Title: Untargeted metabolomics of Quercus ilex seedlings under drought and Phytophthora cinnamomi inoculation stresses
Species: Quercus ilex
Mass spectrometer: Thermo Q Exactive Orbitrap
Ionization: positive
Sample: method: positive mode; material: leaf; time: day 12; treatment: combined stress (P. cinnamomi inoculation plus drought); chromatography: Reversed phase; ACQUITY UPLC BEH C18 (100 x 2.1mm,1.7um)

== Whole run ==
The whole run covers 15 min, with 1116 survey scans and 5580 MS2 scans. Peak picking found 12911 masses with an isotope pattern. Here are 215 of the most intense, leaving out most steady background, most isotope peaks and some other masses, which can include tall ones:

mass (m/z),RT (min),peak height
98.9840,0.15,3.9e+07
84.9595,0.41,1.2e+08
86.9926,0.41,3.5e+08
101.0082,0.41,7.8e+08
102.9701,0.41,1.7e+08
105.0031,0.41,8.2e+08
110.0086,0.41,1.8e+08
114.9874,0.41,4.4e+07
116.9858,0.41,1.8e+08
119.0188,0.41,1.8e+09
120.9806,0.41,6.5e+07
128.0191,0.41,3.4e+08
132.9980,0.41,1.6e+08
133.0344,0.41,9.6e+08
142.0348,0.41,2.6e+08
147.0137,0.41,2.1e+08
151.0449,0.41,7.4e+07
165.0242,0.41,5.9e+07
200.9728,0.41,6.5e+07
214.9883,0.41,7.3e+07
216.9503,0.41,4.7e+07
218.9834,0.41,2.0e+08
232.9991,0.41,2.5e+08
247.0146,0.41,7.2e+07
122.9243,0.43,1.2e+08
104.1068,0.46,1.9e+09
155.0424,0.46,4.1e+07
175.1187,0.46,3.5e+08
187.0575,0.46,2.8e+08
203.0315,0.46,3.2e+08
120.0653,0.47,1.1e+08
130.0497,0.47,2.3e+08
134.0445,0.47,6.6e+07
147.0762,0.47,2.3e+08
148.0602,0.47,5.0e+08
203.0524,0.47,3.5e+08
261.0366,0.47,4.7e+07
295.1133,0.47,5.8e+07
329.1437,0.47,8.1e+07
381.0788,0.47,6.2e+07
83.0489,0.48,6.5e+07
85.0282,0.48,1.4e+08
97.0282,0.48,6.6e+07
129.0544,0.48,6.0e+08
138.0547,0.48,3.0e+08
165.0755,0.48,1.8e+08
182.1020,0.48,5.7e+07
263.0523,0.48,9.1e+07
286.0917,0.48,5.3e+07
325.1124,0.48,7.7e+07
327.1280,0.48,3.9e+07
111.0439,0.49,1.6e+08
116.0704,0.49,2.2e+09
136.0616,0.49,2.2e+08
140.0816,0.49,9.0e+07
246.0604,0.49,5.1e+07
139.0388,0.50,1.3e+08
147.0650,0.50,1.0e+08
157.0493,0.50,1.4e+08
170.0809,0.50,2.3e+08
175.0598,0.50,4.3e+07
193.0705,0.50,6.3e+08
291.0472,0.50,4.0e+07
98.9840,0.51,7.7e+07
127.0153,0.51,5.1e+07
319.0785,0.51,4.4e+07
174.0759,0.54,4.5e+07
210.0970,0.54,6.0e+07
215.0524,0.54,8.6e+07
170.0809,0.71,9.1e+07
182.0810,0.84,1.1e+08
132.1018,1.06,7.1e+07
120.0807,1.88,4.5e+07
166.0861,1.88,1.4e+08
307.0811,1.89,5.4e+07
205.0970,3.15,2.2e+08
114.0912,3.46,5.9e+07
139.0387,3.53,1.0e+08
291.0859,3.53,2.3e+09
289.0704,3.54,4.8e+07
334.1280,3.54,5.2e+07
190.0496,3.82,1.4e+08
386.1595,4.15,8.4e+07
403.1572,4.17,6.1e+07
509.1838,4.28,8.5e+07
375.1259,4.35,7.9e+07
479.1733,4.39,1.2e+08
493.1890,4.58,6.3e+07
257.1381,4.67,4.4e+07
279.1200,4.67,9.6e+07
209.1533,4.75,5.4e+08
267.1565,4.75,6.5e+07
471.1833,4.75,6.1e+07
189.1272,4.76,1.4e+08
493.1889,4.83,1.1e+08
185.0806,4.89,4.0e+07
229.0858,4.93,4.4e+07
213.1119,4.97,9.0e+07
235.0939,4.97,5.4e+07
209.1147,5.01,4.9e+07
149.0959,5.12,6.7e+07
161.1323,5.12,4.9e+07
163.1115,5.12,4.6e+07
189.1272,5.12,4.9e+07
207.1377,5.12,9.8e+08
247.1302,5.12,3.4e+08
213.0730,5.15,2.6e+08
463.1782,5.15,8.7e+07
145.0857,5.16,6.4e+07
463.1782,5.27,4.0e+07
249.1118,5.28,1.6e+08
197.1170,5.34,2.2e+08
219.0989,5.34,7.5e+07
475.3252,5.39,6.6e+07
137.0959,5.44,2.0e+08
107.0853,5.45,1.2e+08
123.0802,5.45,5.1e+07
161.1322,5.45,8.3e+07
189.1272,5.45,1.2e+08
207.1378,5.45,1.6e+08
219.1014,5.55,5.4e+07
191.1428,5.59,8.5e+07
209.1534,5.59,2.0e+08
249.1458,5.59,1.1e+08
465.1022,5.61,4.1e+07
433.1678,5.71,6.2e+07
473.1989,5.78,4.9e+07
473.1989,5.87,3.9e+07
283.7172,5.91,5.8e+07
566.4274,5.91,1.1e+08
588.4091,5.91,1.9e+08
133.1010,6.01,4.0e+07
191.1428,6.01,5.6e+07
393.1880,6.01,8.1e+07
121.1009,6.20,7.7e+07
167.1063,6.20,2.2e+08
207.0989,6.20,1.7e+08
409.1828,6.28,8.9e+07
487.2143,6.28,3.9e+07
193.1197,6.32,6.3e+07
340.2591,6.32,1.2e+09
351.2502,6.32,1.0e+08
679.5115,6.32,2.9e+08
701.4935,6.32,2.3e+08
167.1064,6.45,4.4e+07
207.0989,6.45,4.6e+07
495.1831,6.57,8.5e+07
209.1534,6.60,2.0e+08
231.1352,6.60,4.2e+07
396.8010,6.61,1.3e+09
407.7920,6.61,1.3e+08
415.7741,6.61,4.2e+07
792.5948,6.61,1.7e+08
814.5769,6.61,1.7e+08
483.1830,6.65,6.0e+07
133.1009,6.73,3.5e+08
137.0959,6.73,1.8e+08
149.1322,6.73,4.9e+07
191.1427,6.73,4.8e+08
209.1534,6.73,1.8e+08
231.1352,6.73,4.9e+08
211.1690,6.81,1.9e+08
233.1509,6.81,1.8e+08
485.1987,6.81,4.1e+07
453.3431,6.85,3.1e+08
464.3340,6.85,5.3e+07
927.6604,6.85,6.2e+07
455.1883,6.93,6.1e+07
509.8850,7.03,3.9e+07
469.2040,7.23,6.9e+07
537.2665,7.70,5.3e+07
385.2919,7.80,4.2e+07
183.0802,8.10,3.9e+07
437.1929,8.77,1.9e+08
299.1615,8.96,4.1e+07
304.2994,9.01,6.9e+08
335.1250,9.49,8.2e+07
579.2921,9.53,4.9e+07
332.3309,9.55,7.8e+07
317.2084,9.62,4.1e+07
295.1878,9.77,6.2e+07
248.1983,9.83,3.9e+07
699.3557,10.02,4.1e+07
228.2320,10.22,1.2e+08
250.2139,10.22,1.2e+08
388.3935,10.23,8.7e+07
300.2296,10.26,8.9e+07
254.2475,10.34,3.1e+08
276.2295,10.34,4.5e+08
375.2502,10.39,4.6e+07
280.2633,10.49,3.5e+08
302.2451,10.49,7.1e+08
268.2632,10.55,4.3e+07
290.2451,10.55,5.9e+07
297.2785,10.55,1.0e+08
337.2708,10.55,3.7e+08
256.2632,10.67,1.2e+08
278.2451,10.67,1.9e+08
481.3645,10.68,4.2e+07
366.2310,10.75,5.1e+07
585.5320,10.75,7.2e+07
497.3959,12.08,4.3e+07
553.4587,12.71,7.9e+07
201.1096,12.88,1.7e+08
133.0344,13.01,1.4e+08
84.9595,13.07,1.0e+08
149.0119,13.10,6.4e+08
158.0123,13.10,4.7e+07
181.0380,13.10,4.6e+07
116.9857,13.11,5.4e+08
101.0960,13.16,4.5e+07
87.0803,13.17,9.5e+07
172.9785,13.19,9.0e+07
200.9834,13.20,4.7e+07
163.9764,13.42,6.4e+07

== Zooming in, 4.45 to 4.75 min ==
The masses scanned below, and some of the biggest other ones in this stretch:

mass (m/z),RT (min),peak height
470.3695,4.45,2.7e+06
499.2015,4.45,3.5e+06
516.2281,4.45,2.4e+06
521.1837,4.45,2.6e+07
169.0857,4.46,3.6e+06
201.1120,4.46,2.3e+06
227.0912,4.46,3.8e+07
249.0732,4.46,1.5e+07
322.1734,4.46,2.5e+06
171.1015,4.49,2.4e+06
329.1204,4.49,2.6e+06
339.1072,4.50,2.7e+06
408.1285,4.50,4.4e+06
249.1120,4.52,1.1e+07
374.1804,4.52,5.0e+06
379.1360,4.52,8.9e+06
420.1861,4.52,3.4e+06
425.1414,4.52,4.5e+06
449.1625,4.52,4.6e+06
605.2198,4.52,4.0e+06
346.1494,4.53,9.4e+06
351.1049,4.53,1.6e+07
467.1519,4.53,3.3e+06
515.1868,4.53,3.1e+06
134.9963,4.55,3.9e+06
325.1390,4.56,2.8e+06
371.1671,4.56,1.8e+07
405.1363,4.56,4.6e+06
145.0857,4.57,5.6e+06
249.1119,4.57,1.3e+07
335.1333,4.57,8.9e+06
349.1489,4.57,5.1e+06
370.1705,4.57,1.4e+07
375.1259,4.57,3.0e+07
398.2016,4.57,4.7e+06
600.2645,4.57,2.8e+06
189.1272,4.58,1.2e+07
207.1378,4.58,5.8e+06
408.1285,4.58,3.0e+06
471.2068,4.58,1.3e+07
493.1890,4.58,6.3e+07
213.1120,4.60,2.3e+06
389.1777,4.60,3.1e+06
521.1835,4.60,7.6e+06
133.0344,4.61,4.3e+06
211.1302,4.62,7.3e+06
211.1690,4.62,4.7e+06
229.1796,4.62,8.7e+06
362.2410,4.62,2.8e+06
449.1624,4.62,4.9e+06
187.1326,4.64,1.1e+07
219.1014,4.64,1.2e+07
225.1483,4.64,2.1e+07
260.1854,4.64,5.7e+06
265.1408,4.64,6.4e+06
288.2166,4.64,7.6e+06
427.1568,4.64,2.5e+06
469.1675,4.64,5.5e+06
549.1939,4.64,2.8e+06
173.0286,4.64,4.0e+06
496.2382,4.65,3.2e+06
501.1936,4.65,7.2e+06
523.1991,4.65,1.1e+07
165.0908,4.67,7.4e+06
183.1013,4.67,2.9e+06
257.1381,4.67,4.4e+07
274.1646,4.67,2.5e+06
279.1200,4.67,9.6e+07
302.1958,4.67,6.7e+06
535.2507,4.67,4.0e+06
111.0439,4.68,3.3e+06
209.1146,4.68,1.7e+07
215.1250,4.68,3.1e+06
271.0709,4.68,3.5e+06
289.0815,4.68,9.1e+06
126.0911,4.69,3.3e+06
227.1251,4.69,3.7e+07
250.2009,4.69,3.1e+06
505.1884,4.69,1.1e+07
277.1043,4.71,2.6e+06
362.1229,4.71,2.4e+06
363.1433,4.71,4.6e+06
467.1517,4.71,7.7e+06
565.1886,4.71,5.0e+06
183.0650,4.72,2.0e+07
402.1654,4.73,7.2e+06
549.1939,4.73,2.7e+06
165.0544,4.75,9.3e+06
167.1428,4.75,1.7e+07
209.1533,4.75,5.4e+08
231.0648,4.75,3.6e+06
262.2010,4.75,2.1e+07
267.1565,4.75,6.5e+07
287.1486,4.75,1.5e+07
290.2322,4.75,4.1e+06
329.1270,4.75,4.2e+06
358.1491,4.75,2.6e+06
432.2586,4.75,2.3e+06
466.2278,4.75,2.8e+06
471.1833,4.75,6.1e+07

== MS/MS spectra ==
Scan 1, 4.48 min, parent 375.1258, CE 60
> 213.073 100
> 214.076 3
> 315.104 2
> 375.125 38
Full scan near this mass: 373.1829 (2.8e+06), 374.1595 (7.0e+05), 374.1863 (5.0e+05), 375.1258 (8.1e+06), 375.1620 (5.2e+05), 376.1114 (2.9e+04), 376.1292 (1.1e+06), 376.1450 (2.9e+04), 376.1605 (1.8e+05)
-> Ion C14H24NaO10+, likely [M+Na]+ of C14H24O10; structure open.
Fragment ions:
  213.073 C8H14NaO5+
  375.125 precursor

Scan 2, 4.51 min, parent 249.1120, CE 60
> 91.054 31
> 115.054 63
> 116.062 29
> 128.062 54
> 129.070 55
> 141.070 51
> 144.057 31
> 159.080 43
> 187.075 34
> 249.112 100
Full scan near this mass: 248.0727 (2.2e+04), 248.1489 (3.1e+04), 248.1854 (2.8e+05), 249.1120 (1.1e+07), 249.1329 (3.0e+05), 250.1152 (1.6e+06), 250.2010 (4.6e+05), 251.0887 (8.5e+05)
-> Ion formula C14H17O4+; adduct and structure open.
Fragment ions:
  91.054 C7H7+
  115.054 C9H7+
  116.062 C9H8+•
  128.062 C10H8+•
  129.070 C10H9+
  141.070 C11H9+
  144.057 C10H8O+•
  159.080 C11H11O+
  187.075 C12H11O2+
  249.112 precursor

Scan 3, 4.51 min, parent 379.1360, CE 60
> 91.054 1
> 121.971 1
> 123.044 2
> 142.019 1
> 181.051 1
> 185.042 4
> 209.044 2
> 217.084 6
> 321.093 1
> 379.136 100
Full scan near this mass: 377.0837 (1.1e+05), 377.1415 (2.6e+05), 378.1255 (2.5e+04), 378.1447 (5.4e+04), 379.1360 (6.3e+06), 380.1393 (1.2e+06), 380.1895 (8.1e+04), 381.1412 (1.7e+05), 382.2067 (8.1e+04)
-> Ion C17H24NaO8+, likely [M+Na]+ of C17H24O8; structure open.
Fragment ions:
  91.054 C7H7+
  123.044 C7H7O2+
  185.042 C6H10NaO5+
  209.044 C10H9O5+
  217.084 C11H14NaO3+
  379.136 precursor

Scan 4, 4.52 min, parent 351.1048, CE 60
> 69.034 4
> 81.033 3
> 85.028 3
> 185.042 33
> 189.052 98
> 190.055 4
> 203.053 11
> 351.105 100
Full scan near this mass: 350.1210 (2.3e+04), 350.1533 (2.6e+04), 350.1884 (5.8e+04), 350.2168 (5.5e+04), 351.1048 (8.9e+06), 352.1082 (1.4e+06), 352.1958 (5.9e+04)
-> Ion C15H20NaO8+, likely [M+Na]+ of C15H20O8; structure open.
Fragment ions:
  69.034 C4H5O+
  185.042 C6H10NaO5+
  189.052 C9H10NaO3+
  203.053 C6H12NaO6+
  351.105 precursor

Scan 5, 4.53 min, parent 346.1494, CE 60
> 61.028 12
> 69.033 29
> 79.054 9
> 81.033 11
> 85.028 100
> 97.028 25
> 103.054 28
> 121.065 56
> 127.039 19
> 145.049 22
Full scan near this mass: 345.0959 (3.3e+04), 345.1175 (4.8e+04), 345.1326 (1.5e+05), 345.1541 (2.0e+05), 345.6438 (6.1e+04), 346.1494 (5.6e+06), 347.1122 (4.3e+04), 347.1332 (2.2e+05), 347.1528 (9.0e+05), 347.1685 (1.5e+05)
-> Appears at about the same time as scan 4, and together they fit one molecule, C15H20O8, as [M+Na]+ there and [M+NH4]+ here. The ion is then C15H24NO8+.
Fragment ions:
  61.028 C2H5O2+
  69.033 C4H5O+
  79.054 C6H7+
  81.033 C5H5O+
  85.028 C4H5O2+
  97.028 C5H5O2+
  103.054 C8H7+
  121.065 C8H9O+
  127.039 C6H7O3+
  145.049 C6H9O4+
Possible structures for C15H20O8 [M+NH4]+ (probability):
  3-phenyllactyl-glucose, O=C(OC1OC(CO)C(O)C(O)C1O)C(O)Cc1ccccc1 (14%)
  O=C(O)C(Cc1ccccc1)OC1OC(CO)C(O)C(O)C1O (in silico) (6%)
  O=C(O)C(COC1OC(CO)C(O)C(O)C1O)c1ccccc1 (3%)
  none of these (77%)

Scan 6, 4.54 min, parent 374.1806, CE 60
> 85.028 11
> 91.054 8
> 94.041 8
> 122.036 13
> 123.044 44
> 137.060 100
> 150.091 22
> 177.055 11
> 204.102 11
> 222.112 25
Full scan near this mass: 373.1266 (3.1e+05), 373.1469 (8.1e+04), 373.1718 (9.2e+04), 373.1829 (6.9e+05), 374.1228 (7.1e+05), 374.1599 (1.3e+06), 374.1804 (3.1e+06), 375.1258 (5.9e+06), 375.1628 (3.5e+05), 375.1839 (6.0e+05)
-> Comes out with scan 3, and the two masses fit one molecule, C17H24O8, as [M+Na]+ there and [M+NH4]+ here. The ion is then C17H28NO8+.
Fragment ions:
  85.028 C4H5O2+
  91.054 C7H7+
  122.036 C7H6O2+•
  123.044 C7H7O2+
  137.060 C8H9O2+
  150.091 C9H12NO+
  177.055 C10H9O3+
  204.102 C12H14NO2+
  222.112 C12H16NO3+

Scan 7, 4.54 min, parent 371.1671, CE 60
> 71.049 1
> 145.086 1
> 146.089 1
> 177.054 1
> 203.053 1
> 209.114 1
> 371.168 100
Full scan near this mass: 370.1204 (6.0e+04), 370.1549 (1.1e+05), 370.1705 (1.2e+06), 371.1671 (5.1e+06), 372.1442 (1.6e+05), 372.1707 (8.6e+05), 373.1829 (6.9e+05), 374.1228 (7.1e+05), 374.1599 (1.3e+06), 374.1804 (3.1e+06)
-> Best ion formula, uncertain: C16H28NaO8+.
Fragment ions:
  71.049 C4H7O+
  145.086 C7H13O3+
  177.054 C10H9O3+
  203.053 C6H12NaO6+
  209.114 C10H18NaO3+
  371.168 precursor

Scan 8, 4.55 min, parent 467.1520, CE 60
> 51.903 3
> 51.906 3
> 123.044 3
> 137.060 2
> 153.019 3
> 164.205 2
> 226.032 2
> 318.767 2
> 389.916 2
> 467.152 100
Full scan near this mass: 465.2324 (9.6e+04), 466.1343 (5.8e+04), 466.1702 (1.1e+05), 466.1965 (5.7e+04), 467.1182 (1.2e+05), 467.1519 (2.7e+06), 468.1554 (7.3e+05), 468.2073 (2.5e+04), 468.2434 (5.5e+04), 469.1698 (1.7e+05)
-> Ion formula C20H28NaO11+; adduct and structure open. This ion alone may not settle the call.

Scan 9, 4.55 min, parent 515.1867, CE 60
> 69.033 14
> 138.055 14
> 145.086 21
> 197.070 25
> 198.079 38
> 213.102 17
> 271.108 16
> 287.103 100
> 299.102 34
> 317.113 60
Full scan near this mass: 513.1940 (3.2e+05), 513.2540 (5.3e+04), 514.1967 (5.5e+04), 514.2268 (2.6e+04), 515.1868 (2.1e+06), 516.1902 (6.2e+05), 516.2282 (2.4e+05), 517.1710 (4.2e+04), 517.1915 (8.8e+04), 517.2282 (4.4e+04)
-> Small ions: 145.086 C7H13O3+, 138.055 C7H8NO2+, 69.033 C4H5O+.

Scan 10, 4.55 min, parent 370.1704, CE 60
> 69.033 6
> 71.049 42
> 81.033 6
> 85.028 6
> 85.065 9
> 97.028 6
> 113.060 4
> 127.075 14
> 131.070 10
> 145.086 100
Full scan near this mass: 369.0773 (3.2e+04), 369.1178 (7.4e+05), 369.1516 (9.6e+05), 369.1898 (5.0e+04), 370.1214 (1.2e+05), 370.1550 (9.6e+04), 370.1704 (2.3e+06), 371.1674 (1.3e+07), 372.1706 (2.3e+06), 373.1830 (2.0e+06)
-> Comes out with scan 1, and the two masses fit one molecule, C14H24O10, as [M+Na]+ there and [M+NH4]+ here. The ion is then C14H28NO10+.
Fragment ions:
  69.033 C4H5O+
  71.049 C4H7O+
  81.033 C5H5O+
  85.028 C4H5O2+
  85.065 C5H9O+
  97.028 C5H5O2+
  113.060 C6H9O2+
  127.075 C7H11O2+
  131.070 C6H11O3+
  145.086 C7H13O3+

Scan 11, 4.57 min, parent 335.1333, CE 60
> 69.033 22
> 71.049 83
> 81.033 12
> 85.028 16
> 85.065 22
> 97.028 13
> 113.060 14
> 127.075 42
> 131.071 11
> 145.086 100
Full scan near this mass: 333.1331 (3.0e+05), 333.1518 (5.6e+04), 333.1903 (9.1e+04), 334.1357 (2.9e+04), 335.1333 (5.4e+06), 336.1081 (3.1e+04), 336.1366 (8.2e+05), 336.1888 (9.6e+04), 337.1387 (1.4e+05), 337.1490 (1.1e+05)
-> Ion formula C14H23O9+; adduct and structure open.
Fragment ions:
  69.033 C4H5O+
  71.049 C4H7O+
  81.033 C5H5O+
  85.028 C4H5O2+
  85.065 C5H9O+
  97.028 C5H5O2+
  113.060 C6H9O2+
  127.075 C7H11O2+
  131.071 C6H11O3+
  145.086 C7H13O3+

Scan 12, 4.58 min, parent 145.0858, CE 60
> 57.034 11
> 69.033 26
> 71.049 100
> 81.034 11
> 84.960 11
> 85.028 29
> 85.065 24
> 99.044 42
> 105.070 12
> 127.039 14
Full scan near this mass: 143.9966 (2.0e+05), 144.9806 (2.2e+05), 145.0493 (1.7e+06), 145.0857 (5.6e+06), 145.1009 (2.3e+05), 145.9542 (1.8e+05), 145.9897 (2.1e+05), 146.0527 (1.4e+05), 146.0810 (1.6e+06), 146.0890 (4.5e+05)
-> Ion formula C7H13O3+; adduct and structure open.
Fragment ions:
  57.034 C3H5O+
  69.033 C4H5O+
  71.049 C4H7O+
  81.034 C5H5O+
  85.028 C4H5O2+
  85.065 C5H9O+
  99.044 C5H7O2+

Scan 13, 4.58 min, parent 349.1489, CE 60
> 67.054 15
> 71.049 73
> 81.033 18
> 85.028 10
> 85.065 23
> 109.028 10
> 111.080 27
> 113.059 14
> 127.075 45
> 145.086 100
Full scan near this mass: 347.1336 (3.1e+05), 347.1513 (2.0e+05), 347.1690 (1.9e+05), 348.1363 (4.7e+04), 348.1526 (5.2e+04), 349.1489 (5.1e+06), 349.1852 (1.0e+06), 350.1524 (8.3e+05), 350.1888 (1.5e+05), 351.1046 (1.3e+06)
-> Ion formula C15H25O9+; adduct and structure open.
Fragment ions:
  67.054 C5H7+
  71.049 C4H7O+
  81.033 C5H5O+
  85.028 C4H5O2+
  85.065 C5H9O+
  109.028 C6H5O2+
  111.080 C7H11O+
  113.059 C6H9O2+
  127.075 C7H11O2+
  145.086 C7H13O3+

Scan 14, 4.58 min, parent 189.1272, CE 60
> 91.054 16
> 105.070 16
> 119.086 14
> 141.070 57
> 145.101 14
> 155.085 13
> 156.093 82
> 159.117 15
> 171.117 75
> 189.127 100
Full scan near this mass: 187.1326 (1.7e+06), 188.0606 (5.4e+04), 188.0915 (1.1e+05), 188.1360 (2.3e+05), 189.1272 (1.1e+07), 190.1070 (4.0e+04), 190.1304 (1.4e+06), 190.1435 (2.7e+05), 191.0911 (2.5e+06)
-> Ion formula C13H17O+; adduct and structure open.
Fragment ions:
  91.054 C7H7+
  105.070 C8H9+
  119.086 C9H11+
  141.070 C11H9+
  145.101 C11H13+
  155.085 C12H11+
  156.093 C12H12+•
  159.117 C12H15+
  171.117 C13H15+
  189.127 precursor

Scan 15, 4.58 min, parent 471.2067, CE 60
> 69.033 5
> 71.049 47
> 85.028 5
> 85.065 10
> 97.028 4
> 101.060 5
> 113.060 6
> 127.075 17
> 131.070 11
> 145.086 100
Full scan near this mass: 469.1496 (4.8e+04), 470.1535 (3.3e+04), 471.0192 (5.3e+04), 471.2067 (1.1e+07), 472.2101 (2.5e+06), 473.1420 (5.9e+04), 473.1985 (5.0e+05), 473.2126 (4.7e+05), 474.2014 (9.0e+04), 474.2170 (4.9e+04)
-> Ion C19H35O13+, likely [M+H]+ of C19H34O13; structure open.
Fragment ions:
  69.033 C4H5O+
  71.049 C4H7O+
  85.028 C4H5O2+
  85.065 C5H9O+
  97.028 C5H5O2+
  101.060 C5H9O2+
  113.060 C6H9O2+
  127.075 C7H11O2+
  131.070 C6H11O3+
  145.086 C7H13O3+

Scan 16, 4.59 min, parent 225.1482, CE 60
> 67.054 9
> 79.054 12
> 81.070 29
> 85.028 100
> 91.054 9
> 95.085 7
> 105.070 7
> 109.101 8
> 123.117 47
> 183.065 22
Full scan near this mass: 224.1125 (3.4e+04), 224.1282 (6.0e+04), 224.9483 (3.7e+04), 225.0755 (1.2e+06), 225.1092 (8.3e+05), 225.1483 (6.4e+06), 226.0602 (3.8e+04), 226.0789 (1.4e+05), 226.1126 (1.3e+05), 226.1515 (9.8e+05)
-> Ion formula C13H21O3+; adduct and structure open.
Fragment ions:
  67.054 C5H7+
  79.054 C6H7+
  81.070 C6H9+
  85.028 C4H5O2+
  91.054 C7H7+
  95.085 C7H11+
  105.070 C8H9+
  109.101 C8H13+
  123.117 C9H15+

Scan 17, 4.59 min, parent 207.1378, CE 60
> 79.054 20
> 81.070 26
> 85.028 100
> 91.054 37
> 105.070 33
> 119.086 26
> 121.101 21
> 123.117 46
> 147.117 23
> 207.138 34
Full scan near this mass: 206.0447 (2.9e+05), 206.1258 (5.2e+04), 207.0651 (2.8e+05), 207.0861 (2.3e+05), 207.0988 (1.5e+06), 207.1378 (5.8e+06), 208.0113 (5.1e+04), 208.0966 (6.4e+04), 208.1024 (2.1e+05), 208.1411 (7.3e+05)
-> Ion formula C13H19O2+; adduct and structure open.
Fragment ions:
  79.054 C6H7+
  81.070 C6H9+
  85.028 C4H5O2+
  91.054 C7H7+
  105.070 C8H9+
  119.086 C9H11+
  121.101 C9H13+
  123.117 C9H15+
  147.117 C11H15+
  207.138 precursor

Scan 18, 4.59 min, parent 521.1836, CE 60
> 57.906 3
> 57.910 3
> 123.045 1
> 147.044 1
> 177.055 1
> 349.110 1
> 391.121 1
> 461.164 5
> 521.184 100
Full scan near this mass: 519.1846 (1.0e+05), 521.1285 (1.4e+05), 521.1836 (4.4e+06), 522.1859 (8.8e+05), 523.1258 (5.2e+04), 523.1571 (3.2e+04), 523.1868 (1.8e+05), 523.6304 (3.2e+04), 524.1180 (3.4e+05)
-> Ion C20H34NaO14+, likely [M+Na]+ of C20H34O14; structure open.
Fragment ions:
  123.045 C7H7O2+
  147.044 C9H7O2+
  177.055 C10H9O3+
  349.110 C12H22NaO10+
  391.121 C14H24NaO11+
  461.164 C18H30NaO12+
  521.184 precursor

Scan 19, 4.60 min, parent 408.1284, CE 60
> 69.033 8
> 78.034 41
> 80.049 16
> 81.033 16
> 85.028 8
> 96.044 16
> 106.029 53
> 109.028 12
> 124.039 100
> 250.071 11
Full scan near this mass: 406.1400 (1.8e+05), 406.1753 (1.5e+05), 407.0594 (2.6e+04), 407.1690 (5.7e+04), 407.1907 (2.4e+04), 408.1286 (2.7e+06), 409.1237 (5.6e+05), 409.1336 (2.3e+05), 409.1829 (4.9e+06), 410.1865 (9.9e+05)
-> Ion C19H22NO9+, likely [M+H]+ of C19H21NO9; structure open.
Fragment ions:
  69.033 C4H5O+
  78.034 C5H4N+
  80.049 C5H6N+
  81.033 C5H5O+
  85.028 C4H5O2+
  96.044 C5H6NO+
  106.029 C6H4NO+
  109.028 C6H5O2+
  124.039 C6H6NO2+
  250.071 C12H12NO5+
Possible structures for C19H21NO9 [M+H]+ (probability):
  COc1cc(O)ccc1OC1OC(COC(=O)c2cccnc2)C(O)C(O)C1O (in silico) (10%)
  COc1cc(OC2OC(COC(=O)c3cccnc3)C(O)C(O)C2O)ccc1O (in silico) (4%)
  none of these (86%)

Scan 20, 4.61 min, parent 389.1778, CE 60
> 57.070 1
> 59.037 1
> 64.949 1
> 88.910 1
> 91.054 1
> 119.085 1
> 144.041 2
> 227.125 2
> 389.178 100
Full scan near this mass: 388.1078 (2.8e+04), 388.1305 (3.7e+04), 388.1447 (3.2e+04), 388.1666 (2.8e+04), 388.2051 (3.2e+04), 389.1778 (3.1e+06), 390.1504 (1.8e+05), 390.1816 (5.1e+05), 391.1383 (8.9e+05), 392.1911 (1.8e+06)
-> Ion formula C16H30NaO9+; adduct and structure open. A better scan would help confirm this.
Fragment ions:
  57.070 C4H9+
  91.054 C7H7+
  119.085 C9H11+
  227.125 C10H20NaO4+
  389.178 precursor
Possible structures for C16H30O9 [M+Na]+ (probability):
  C=C(CCC(O)C(C)(C)OC1OC(CO)C(O)C(O)C1O)C(O)CO (10%)
  CC(C)C(=O)CC(COC1OC(CO)C(O)C(O)C1O)C(O)C(C)O (6%)
  3-O-mannosyl-3,5-dihydrodecanoic acid, CCCCCC(O)CC(CC(=O)O)OC1OC(CO)C(O)C(O)C1O (4%)
  none of these (80%)

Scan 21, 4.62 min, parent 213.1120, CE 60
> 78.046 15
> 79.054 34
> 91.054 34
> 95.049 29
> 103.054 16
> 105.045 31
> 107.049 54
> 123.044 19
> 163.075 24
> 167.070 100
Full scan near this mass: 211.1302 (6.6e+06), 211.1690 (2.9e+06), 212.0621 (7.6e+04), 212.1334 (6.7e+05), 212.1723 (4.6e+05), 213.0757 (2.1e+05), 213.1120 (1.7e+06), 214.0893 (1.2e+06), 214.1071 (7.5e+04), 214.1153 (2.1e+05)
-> Ion C11H17O4+, likely [M+H]+ of C11H16O4; structure open.
Fragment ions:
  78.046 C6H6+•
  79.054 C6H7+
  91.054 C7H7+
  95.049 C6H7O+
  103.054 C8H7+
  107.049 C7H7O+
  123.044 C7H7O2+
  163.075 C10H11O2+
  167.070 C9H11O3+
Possible structures for C11H16O4 [M+H]+ (probability):
  4-(3-hydroxypropyl)-2,6-dimethoxyphenol, COc1cc(CCCO)cc(OC)c1O (49%)
  none of these (51%)

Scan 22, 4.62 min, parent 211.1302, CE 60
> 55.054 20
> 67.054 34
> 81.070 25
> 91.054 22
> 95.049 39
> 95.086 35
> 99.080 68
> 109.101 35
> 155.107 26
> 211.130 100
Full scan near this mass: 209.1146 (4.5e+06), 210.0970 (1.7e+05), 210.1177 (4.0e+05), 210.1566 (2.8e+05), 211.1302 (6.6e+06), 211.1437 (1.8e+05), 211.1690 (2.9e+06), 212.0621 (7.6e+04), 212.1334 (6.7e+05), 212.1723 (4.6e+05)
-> Best ion formula, uncertain: C10H20NaO3+. A better scan would help confirm this.
Fragment ions:
  55.054 C4H7+
  67.054 C5H7+
  81.070 C6H9+
  91.054 C7H7+
  95.049 C6H7O+
  95.086 C7H11+
  99.080 C6H11O+
  109.101 C8H13+
  155.107 C9H15O2+
  211.130 precursor

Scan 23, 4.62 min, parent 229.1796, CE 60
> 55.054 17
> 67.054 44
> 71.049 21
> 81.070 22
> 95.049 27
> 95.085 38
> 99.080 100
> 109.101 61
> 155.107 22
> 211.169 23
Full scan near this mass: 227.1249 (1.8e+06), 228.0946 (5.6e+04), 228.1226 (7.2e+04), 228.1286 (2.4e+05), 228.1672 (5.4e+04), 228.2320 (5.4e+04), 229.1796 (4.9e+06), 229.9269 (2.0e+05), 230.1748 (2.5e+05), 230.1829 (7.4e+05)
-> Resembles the [M+H]+ spectrum of FA 14:1 (m/z 227.2006); the precursor differs by +O -CH2. 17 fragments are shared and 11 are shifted. Likely C13H24O3, observed as [M+H]+. The link is tentative.
Fragment ions:
  55.054 C4H7+
  67.054 C5H7+
  71.049 C4H7O+
  81.070 C6H9+
  95.049 C6H7O+
  95.085 C7H11+
  99.080 C6H11O+
  109.101 C8H13+
  155.107 C9H15O2+
  211.169 C13H23O2+

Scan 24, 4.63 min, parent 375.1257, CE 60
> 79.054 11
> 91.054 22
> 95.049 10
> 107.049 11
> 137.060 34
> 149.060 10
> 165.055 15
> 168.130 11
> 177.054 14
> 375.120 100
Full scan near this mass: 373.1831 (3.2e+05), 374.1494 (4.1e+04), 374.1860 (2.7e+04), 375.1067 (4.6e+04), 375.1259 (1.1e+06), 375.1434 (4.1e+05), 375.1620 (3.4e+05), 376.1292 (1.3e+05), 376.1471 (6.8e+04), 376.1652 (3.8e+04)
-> Small ions: 137.060 C8H9O2+, 107.049 C7H7O+, 95.049 C6H7O+, 91.054 C7H7+, 79.054 C6H7+.

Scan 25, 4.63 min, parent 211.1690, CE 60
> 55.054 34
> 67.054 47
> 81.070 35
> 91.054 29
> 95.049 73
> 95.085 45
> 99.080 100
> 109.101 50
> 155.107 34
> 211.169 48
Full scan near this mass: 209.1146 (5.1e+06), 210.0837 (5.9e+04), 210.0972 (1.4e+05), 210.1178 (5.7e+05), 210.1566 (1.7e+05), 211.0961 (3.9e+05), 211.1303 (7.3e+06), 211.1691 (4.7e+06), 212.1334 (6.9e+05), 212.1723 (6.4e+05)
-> Ion formula C13H23O2+; adduct and structure open.
Fragment ions:
  55.054 C4H7+
  67.054 C5H7+
  81.070 C6H9+
  91.054 C7H7+
  95.049 C6H7O+
  95.085 C7H11+
  99.080 C6H11O+
  109.101 C8H13+
  155.107 C9H15O2+
  211.169 precursor

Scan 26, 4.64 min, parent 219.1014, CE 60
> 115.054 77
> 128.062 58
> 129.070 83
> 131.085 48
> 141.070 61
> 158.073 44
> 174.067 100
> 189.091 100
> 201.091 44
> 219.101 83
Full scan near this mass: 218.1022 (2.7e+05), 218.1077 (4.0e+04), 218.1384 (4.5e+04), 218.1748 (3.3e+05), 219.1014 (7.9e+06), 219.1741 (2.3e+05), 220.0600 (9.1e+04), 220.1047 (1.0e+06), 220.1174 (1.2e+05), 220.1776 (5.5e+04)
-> Ion formula C13H15O3+; adduct and structure open.
Fragment ions:
  115.054 C9H7+
  128.062 C10H8+•
  129.070 C10H9+
  131.085 C10H11+
  141.070 C11H9+
  158.073 C11H10O+•
  174.067 C11H10O2+•
  189.091 C12H13O2+
  201.091 C13H13O2+
  219.101 precursor

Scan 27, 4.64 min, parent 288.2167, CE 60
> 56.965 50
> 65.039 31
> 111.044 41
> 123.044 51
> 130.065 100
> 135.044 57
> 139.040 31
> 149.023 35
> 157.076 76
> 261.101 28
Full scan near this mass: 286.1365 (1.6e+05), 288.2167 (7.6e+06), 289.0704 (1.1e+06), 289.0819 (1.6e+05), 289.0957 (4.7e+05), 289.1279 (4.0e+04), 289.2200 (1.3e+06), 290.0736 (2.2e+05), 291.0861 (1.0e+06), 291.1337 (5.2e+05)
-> Small ions: 65.039 C5H5+.

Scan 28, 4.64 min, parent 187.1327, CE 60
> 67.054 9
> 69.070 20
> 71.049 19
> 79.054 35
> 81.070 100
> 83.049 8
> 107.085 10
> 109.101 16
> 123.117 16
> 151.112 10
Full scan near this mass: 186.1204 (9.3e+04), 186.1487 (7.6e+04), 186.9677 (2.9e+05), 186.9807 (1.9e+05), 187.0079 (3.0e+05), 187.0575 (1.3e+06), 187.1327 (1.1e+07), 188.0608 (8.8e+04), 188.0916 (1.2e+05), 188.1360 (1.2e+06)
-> Ion formula C10H19O3+; adduct and structure open.
Fragment ions:
  67.054 C5H7+
  69.070 C5H9+
  71.049 C4H7O+
  79.054 C6H7+
  81.070 C6H9+
  83.049 C5H7O+
  107.085 C8H11+
  109.101 C8H13+
  123.117 C9H15+
  151.112 C10H15O+

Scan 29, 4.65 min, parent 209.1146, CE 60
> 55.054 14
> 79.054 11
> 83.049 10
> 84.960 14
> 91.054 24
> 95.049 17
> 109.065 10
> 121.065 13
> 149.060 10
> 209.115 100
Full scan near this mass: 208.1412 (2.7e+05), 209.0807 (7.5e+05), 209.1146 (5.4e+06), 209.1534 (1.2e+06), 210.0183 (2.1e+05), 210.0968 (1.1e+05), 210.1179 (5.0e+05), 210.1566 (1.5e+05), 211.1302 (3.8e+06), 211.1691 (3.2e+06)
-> Ion C10H18NaO3+, likely [M+Na]+ of C10H18O3; structure open.
Fragment ions:
  55.054 C4H7+
  79.054 C6H7+
  83.049 C5H7O+
  91.054 C7H7+
  95.049 C6H7O+
  109.065 C7H9O+
  121.065 C8H9O+
  209.115 precursor
Possible structures for C10H18O3 [M+Na]+ (probability):
  Epomediol, CC1(C)OC2(C)C(O)CC1CC2O (12%)
  none of these (88%)

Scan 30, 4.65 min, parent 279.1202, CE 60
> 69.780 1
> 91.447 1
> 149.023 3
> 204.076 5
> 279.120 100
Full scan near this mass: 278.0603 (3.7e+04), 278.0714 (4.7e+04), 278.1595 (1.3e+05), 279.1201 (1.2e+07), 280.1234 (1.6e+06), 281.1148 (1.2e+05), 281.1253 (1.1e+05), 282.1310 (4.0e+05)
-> Ion C13H20NaO5+, likely [M+Na]+ of C13H20O5; structure open. This ion alone may not settle the call.
Fragment ions:
  149.023 C8H5O3+
  204.076 C10H13NaO3+•
  279.120 precursor

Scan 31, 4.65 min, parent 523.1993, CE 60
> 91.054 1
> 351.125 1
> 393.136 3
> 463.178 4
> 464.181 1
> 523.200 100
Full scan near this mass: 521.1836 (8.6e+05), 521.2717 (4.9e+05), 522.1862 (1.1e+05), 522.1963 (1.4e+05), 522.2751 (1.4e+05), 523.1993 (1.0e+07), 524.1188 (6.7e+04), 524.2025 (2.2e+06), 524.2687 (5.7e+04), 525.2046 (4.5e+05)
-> Ranked ion formulas (unconfirmed): C20H36NaO14+, score 0.87. If right, neutral C20H36O14, [M+Na]+. Assuming C20H36NaO14+: assigned ions: 463.178 C18H32NaO12+, 393.136 C14H26NaO11+, 351.125 C12H24NaO10+, 91.054 C7H7+. Losses from the precursor: C2H4O2 to 463.178.

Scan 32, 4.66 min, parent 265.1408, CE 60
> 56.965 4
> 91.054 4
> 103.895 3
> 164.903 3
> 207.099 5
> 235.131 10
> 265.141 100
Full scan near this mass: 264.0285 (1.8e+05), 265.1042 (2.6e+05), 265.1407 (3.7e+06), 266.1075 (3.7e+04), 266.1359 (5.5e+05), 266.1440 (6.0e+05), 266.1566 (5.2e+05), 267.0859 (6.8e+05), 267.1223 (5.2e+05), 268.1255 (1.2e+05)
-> Ion C13H22NaO4+, likely [M+Na]+ of C13H22O4; structure open. This ion alone may not settle the call.
Fragment ions:
  91.054 C7H7+
  207.099 C10H16NaO3+
  235.131 C12H20NaO3+
  265.141 precursor

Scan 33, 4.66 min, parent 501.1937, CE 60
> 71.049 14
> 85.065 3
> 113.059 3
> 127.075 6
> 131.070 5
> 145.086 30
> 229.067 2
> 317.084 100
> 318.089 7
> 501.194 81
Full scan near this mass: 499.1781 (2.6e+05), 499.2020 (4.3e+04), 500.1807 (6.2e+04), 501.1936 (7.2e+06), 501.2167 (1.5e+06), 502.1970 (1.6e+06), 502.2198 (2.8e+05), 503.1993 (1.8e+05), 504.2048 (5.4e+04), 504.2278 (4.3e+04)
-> Ion C21H34NaO12+, likely [M+Na]+ of C21H34O12; structure open.
Fragment ions:
  71.049 C4H7O+
  127.075 C7H11O2+
  131.070 C6H11O3+
  145.086 C7H13O3+
  317.084 C11H18NaO9+
  501.194 precursor
Possible structures for C21H34O12 [M+Na]+ (probability):
  CC(C)(O)C1CC=C(C(=O)OC2OC(COC3OCC(O)C(O)C3O)C(O)C(O)C2O)CC1 (28%)
  none of these (72%)

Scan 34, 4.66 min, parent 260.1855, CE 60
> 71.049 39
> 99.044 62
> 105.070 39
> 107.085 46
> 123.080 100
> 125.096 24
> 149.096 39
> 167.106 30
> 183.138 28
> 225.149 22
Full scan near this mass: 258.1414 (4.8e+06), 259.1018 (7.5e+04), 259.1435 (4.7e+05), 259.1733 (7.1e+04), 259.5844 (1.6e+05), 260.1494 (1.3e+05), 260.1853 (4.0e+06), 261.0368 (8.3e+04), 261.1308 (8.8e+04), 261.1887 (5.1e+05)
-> Elutes with scan 32, and the two masses fit one molecule, C13H22O4, as [M+Na]+ there and [M+NH4]+ here. That would make the ion C13H26NO4+.
Fragment ions:
  71.049 C4H7O+
  99.044 C5H7O2+
  105.070 C8H9+
  107.085 C8H11+
  123.080 C8H11O+
  125.096 C8H13O+
  149.096 C10H13O+
  167.106 C10H15O2+
  183.138 C11H19O2+
  225.149 C13H21O3+

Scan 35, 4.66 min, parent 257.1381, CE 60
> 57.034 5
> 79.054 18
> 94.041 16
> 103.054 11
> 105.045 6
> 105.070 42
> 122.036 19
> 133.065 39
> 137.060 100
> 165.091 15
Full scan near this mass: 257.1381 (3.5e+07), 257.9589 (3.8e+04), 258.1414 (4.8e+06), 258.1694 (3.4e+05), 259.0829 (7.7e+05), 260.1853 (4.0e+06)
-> Appears at about the same time as scan 30, and the two masses fit one molecule, C13H20O5, as [M+Na]+ there and [M+H]+ here. The ion is then C13H21O5+.
Fragment ions:
  57.034 C3H5O+
  79.054 C6H7+
  94.041 C6H6O+•
  103.054 C8H7+
  105.070 C8H9+
  122.036 C7H6O2+•
  133.065 C9H9O+
  137.060 C8H9O2+
  165.091 C10H13O2+
Possible structures for C13H20O5 [M+H]+ (probability):
  2-[4-(3-Hydroxypropyl)-2-methoxyphenoxy]-1,3-propanediol, COc1cc(CCCO)ccc1OC(CO)CO (50%)
  none of these (50%)

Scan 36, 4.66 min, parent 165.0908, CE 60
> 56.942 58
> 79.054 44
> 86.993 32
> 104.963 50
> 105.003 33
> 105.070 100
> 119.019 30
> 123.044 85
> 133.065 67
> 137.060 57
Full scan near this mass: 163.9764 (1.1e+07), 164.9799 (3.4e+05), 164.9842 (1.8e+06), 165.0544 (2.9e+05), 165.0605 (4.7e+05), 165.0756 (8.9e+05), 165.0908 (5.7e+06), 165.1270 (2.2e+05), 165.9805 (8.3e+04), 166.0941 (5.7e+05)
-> Ion formula C10H13O2+; adduct and structure open.
Fragment ions:
  79.054 C6H7+
  105.070 C8H9+
  123.044 C7H7O2+
  133.065 C9H9O+
  137.060 C8H9O2+

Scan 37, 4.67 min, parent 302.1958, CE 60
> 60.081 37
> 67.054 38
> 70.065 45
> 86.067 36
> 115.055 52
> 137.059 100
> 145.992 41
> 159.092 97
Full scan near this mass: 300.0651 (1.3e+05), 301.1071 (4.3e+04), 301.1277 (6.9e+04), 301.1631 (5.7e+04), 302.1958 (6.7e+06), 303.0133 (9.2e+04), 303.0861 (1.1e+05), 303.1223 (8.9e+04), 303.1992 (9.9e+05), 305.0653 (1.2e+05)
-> Best ion formula, uncertain: C15H28NO5+. A better scan would help confirm this.

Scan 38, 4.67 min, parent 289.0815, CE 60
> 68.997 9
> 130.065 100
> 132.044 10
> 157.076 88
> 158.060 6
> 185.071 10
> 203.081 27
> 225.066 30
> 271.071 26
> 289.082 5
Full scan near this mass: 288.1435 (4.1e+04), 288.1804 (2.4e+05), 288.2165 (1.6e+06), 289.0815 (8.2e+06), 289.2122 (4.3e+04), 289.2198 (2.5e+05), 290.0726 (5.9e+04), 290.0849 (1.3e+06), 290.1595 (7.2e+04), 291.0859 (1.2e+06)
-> Ion formula C14H13N2O5+; adduct and structure open.
Fragment ions:
  68.997 C3HO2+
  130.065 C9H8N+
  132.044 C8H6NO+
  157.076 C10H9N2+
  158.060 C10H8NO+
  185.071 C11H9N2O+
  203.081 C11H11N2O2+
  225.066 C13H9N2O2+
  271.071 C14H11N2O4+
  289.082 precursor

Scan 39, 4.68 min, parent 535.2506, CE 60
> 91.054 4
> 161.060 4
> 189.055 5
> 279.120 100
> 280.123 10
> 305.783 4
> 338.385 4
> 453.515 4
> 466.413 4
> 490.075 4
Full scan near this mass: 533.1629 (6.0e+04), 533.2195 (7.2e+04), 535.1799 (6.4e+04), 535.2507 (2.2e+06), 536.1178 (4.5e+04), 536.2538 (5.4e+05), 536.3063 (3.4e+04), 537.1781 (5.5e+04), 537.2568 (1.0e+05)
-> Comes out with scan 30, and together they fit one molecule, C13H20O5, as [M+Na]+ there and [2M+Na]+ here. So this ion is probably C26H40NaO10+.
Fragment ions:
  189.055 C11H9O3+
  279.120 C13H20NaO5+

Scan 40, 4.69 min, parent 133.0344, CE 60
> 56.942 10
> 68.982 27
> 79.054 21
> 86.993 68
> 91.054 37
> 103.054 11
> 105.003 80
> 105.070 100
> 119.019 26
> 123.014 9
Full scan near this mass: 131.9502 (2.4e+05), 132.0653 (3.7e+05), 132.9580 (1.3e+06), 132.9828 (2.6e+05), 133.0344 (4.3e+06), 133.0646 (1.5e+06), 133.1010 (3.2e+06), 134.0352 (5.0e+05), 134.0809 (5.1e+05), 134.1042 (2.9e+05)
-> Probably not a sample metabolite as such: magnesium adduct ion, MgC3H9O4+. The spectrum may be mixed.

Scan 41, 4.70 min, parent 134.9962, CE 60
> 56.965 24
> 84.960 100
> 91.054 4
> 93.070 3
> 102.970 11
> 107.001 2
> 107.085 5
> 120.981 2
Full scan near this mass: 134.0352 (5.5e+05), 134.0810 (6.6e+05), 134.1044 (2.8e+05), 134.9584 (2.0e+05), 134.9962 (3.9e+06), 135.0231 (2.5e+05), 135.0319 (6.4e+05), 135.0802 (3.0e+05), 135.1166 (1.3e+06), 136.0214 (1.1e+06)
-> Probably not a sample metabolite as such: calcium adduct ion, CaC2H7O4+.

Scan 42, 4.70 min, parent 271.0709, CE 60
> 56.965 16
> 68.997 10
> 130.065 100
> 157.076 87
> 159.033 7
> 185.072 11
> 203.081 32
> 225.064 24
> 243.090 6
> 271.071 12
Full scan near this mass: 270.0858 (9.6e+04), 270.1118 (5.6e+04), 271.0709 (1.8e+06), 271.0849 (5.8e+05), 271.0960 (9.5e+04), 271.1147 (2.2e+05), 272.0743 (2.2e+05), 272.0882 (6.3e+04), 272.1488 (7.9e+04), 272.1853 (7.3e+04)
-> Comes out with scan 38, which has this ion among its fragments, so it may be a piece formed before the scan. Without that clue: Ion formula C14H11N2O4+; adduct and structure open. This ion alone may not settle the call.
Fragment ions:
  68.997 C3HO2+
  130.065 C9H8N+
  157.076 C10H9N2+
  185.072 C11H9N2O+
  271.071 precursor

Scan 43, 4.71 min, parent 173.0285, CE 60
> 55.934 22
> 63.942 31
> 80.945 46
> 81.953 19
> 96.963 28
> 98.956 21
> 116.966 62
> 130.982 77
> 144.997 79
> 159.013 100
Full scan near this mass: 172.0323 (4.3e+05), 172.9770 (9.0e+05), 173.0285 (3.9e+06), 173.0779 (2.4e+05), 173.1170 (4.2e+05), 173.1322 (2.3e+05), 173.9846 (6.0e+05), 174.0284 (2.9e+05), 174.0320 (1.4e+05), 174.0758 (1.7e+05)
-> Reads as inorganic or metal-containing ion.

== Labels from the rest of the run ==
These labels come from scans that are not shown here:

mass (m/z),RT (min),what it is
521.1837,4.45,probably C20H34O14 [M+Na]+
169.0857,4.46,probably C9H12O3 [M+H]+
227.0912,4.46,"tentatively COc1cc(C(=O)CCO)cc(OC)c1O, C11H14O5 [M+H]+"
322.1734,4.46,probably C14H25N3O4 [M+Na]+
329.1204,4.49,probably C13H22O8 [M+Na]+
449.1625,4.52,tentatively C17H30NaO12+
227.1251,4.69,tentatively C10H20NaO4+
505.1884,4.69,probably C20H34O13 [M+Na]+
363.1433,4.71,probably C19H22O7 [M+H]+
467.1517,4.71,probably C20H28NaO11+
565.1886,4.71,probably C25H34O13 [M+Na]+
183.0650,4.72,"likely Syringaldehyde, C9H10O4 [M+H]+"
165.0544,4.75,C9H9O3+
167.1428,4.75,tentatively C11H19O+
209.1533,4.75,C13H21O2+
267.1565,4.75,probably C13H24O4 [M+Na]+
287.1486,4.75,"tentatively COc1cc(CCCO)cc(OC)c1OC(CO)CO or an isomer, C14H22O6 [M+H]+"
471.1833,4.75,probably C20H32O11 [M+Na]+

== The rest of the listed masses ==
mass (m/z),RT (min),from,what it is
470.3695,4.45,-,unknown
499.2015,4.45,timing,probably [M+H]+ of the molecule that gives 521.1837 (C20H34O14)
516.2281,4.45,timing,probably [M+NH4]+ of the molecule that gives 521.1837 (C20H34O14)
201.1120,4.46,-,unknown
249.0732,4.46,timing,probably [M+Na]+ of the molecule that gives 227.0912 (tentatively COc1cc(C(=O)CCO)cc(OC)c1O)
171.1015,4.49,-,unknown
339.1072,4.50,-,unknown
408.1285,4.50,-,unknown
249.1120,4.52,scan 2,C14H17O4+
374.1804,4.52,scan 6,tentatively C17H28NO8+
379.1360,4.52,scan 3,probably C17H24O8 [M+Na]+
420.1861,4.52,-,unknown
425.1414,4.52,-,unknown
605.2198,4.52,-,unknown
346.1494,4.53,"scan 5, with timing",probably [M+NH4]+ of the molecule that gives 351.1049 (C15H20O8)
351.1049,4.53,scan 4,probably C15H20O8 [M+Na]+
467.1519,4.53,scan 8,probably C20H28NaO11+
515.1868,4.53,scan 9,unknown
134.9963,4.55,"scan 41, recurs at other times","probably a calcium adduct ion (perhaps background, or a peak's tail)"
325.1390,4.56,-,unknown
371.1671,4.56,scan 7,tentatively C16H28NaO8+
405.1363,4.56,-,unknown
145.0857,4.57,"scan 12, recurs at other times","C7H13O3+ (perhaps background, or a peak's tail)"
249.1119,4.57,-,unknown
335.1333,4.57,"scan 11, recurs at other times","C14H23O9+ (perhaps background, or a peak's tail)"
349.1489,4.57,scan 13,C15H25O9+
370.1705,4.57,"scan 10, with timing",probably [M+NH4]+ of the molecule that gives 375.1259 (C14H24O10)
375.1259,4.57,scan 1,probably C14H24O10 [M+Na]+
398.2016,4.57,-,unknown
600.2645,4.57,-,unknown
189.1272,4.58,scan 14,C13H17O+
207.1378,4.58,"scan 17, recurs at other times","C13H19O2+ (perhaps background, or a peak's tail)"
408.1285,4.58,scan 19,probably C19H21NO9 [M+H]+
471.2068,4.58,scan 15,probably C19H34O13 [M+H]+
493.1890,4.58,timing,probably [M+Na]+ of the molecule that gives 471.2068 (C19H34O13)
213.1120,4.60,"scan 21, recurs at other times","probably C11H16O4 [M+H]+ (perhaps background, or a peak's tail)"
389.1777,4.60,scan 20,probably C16H30NaO9+
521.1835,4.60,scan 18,probably C20H34O14 [M+Na]+
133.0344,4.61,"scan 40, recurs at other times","probably a magnesium adduct ion (perhaps background, or a peak's tail)"
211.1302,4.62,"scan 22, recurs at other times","tentatively C10H20NaO3+ (perhaps background, or a peak's tail)"
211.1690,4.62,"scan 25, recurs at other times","C13H23O2+ (perhaps background, or a peak's tail)"
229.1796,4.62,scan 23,probably C13H24O3 [M+H]+
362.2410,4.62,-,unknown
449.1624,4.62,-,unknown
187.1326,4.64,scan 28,C10H19O3+
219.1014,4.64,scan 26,C13H15O3+
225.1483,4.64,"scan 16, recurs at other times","C13H21O3+ (perhaps background, or a peak's tail)"
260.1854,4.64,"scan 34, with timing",probably [M+NH4]+ of the molecule that gives 265.1408 (C13H22O4)
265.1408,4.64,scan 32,probably C13H22O4 [M+Na]+
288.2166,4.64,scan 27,unknown
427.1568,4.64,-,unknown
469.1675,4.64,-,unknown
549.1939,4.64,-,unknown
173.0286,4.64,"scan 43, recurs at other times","probably an inorganic or metal-containing ion (perhaps background, or a peak's tail)"
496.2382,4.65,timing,probably [M+NH4]+ of the molecule that gives 501.1936 (C21H34O12)
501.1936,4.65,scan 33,probably C21H34O12 [M+Na]+
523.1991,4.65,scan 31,unknown
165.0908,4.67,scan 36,C10H13O2+
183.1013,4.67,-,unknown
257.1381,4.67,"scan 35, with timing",probably [M+H]+ of the molecule that gives 279.1200 (C13H20O5)
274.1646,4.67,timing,probably [M+NH4]+ of the molecule that gives 279.1200 (C13H20O5)
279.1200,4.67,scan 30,probably C13H20O5 [M+Na]+
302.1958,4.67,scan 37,tentatively C15H28NO5+
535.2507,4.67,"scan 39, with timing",probably [2M+Na]+ of the molecule that gives 279.1200 (C13H20O5)
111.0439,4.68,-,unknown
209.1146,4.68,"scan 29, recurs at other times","probably C10H18O3 [M+Na]+ (perhaps background, or a peak's tail)"
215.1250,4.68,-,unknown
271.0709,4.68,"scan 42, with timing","C14H11N2O4+, probably an in-source fragment of the molecule that gives 289.0815 (C14H13N2O5+)"
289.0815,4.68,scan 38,C14H13N2O5+
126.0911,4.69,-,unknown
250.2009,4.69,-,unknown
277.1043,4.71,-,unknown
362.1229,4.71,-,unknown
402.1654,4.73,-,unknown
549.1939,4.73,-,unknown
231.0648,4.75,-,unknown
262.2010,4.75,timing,probably [M+NH4]+ of the molecule that gives 267.1565 (C13H24O4)
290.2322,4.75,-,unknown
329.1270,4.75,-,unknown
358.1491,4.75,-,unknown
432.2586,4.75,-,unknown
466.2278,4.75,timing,probably [M+NH4]+ of the molecule that gives 471.1833 (C20H32O11)

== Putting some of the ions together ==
- At 4.45 min, 3 masses probably come from one molecule, C20H34O14: 521.1837 [M+Na]+, 499.2015 [M+H]+ and 516.2281 [M+NH4]+.
- At 4.46 min, 2 masses probably come from one molecule, tentatively COc1cc(C(=O)CCO)cc(OC)c1O (C11H14O5): 227.0912 [M+H]+ and 249.0732 [M+Na]+.
- At 4.53 min, 2 masses probably come from one molecule, C15H20O8: 351.1049 [M+Na]+ and 346.1494 [M+NH4]+.
- At 4.57 min, 2 masses probably come from one molecule, C14H24O10: 375.1259 [M+Na]+ and 370.1705 [M+NH4]+.
- At 4.58 min, 2 masses probably come from one molecule, C19H34O13: 471.2068 [M+H]+ and 493.1890 [M+Na]+.
- At 4.64 min, 2 masses probably come from one molecule, C13H22O4: 265.1408 [M+Na]+ and 260.1854 [M+NH4]+.
- At 4.65 min, 2 masses probably come from one molecule, C21H34O12: 501.1936 [M+Na]+ and 496.2382 [M+NH4]+.
- At 4.67 min, 4 masses probably come from one molecule, C13H20O5: 279.1200 [M+Na]+, 257.1381 [M+H]+, 274.1646 [M+NH4]+ and 535.2507 [2M+Na]+.
- At 4.75 min, 2 masses probably come from one molecule, C13H24O4: 267.1565 [M+Na]+ and 262.2010 [M+NH4]+.
- At 4.75 min, 2 masses probably come from one molecule, C20H32O11: 471.1833 [M+Na]+ and 466.2278 [M+NH4]+.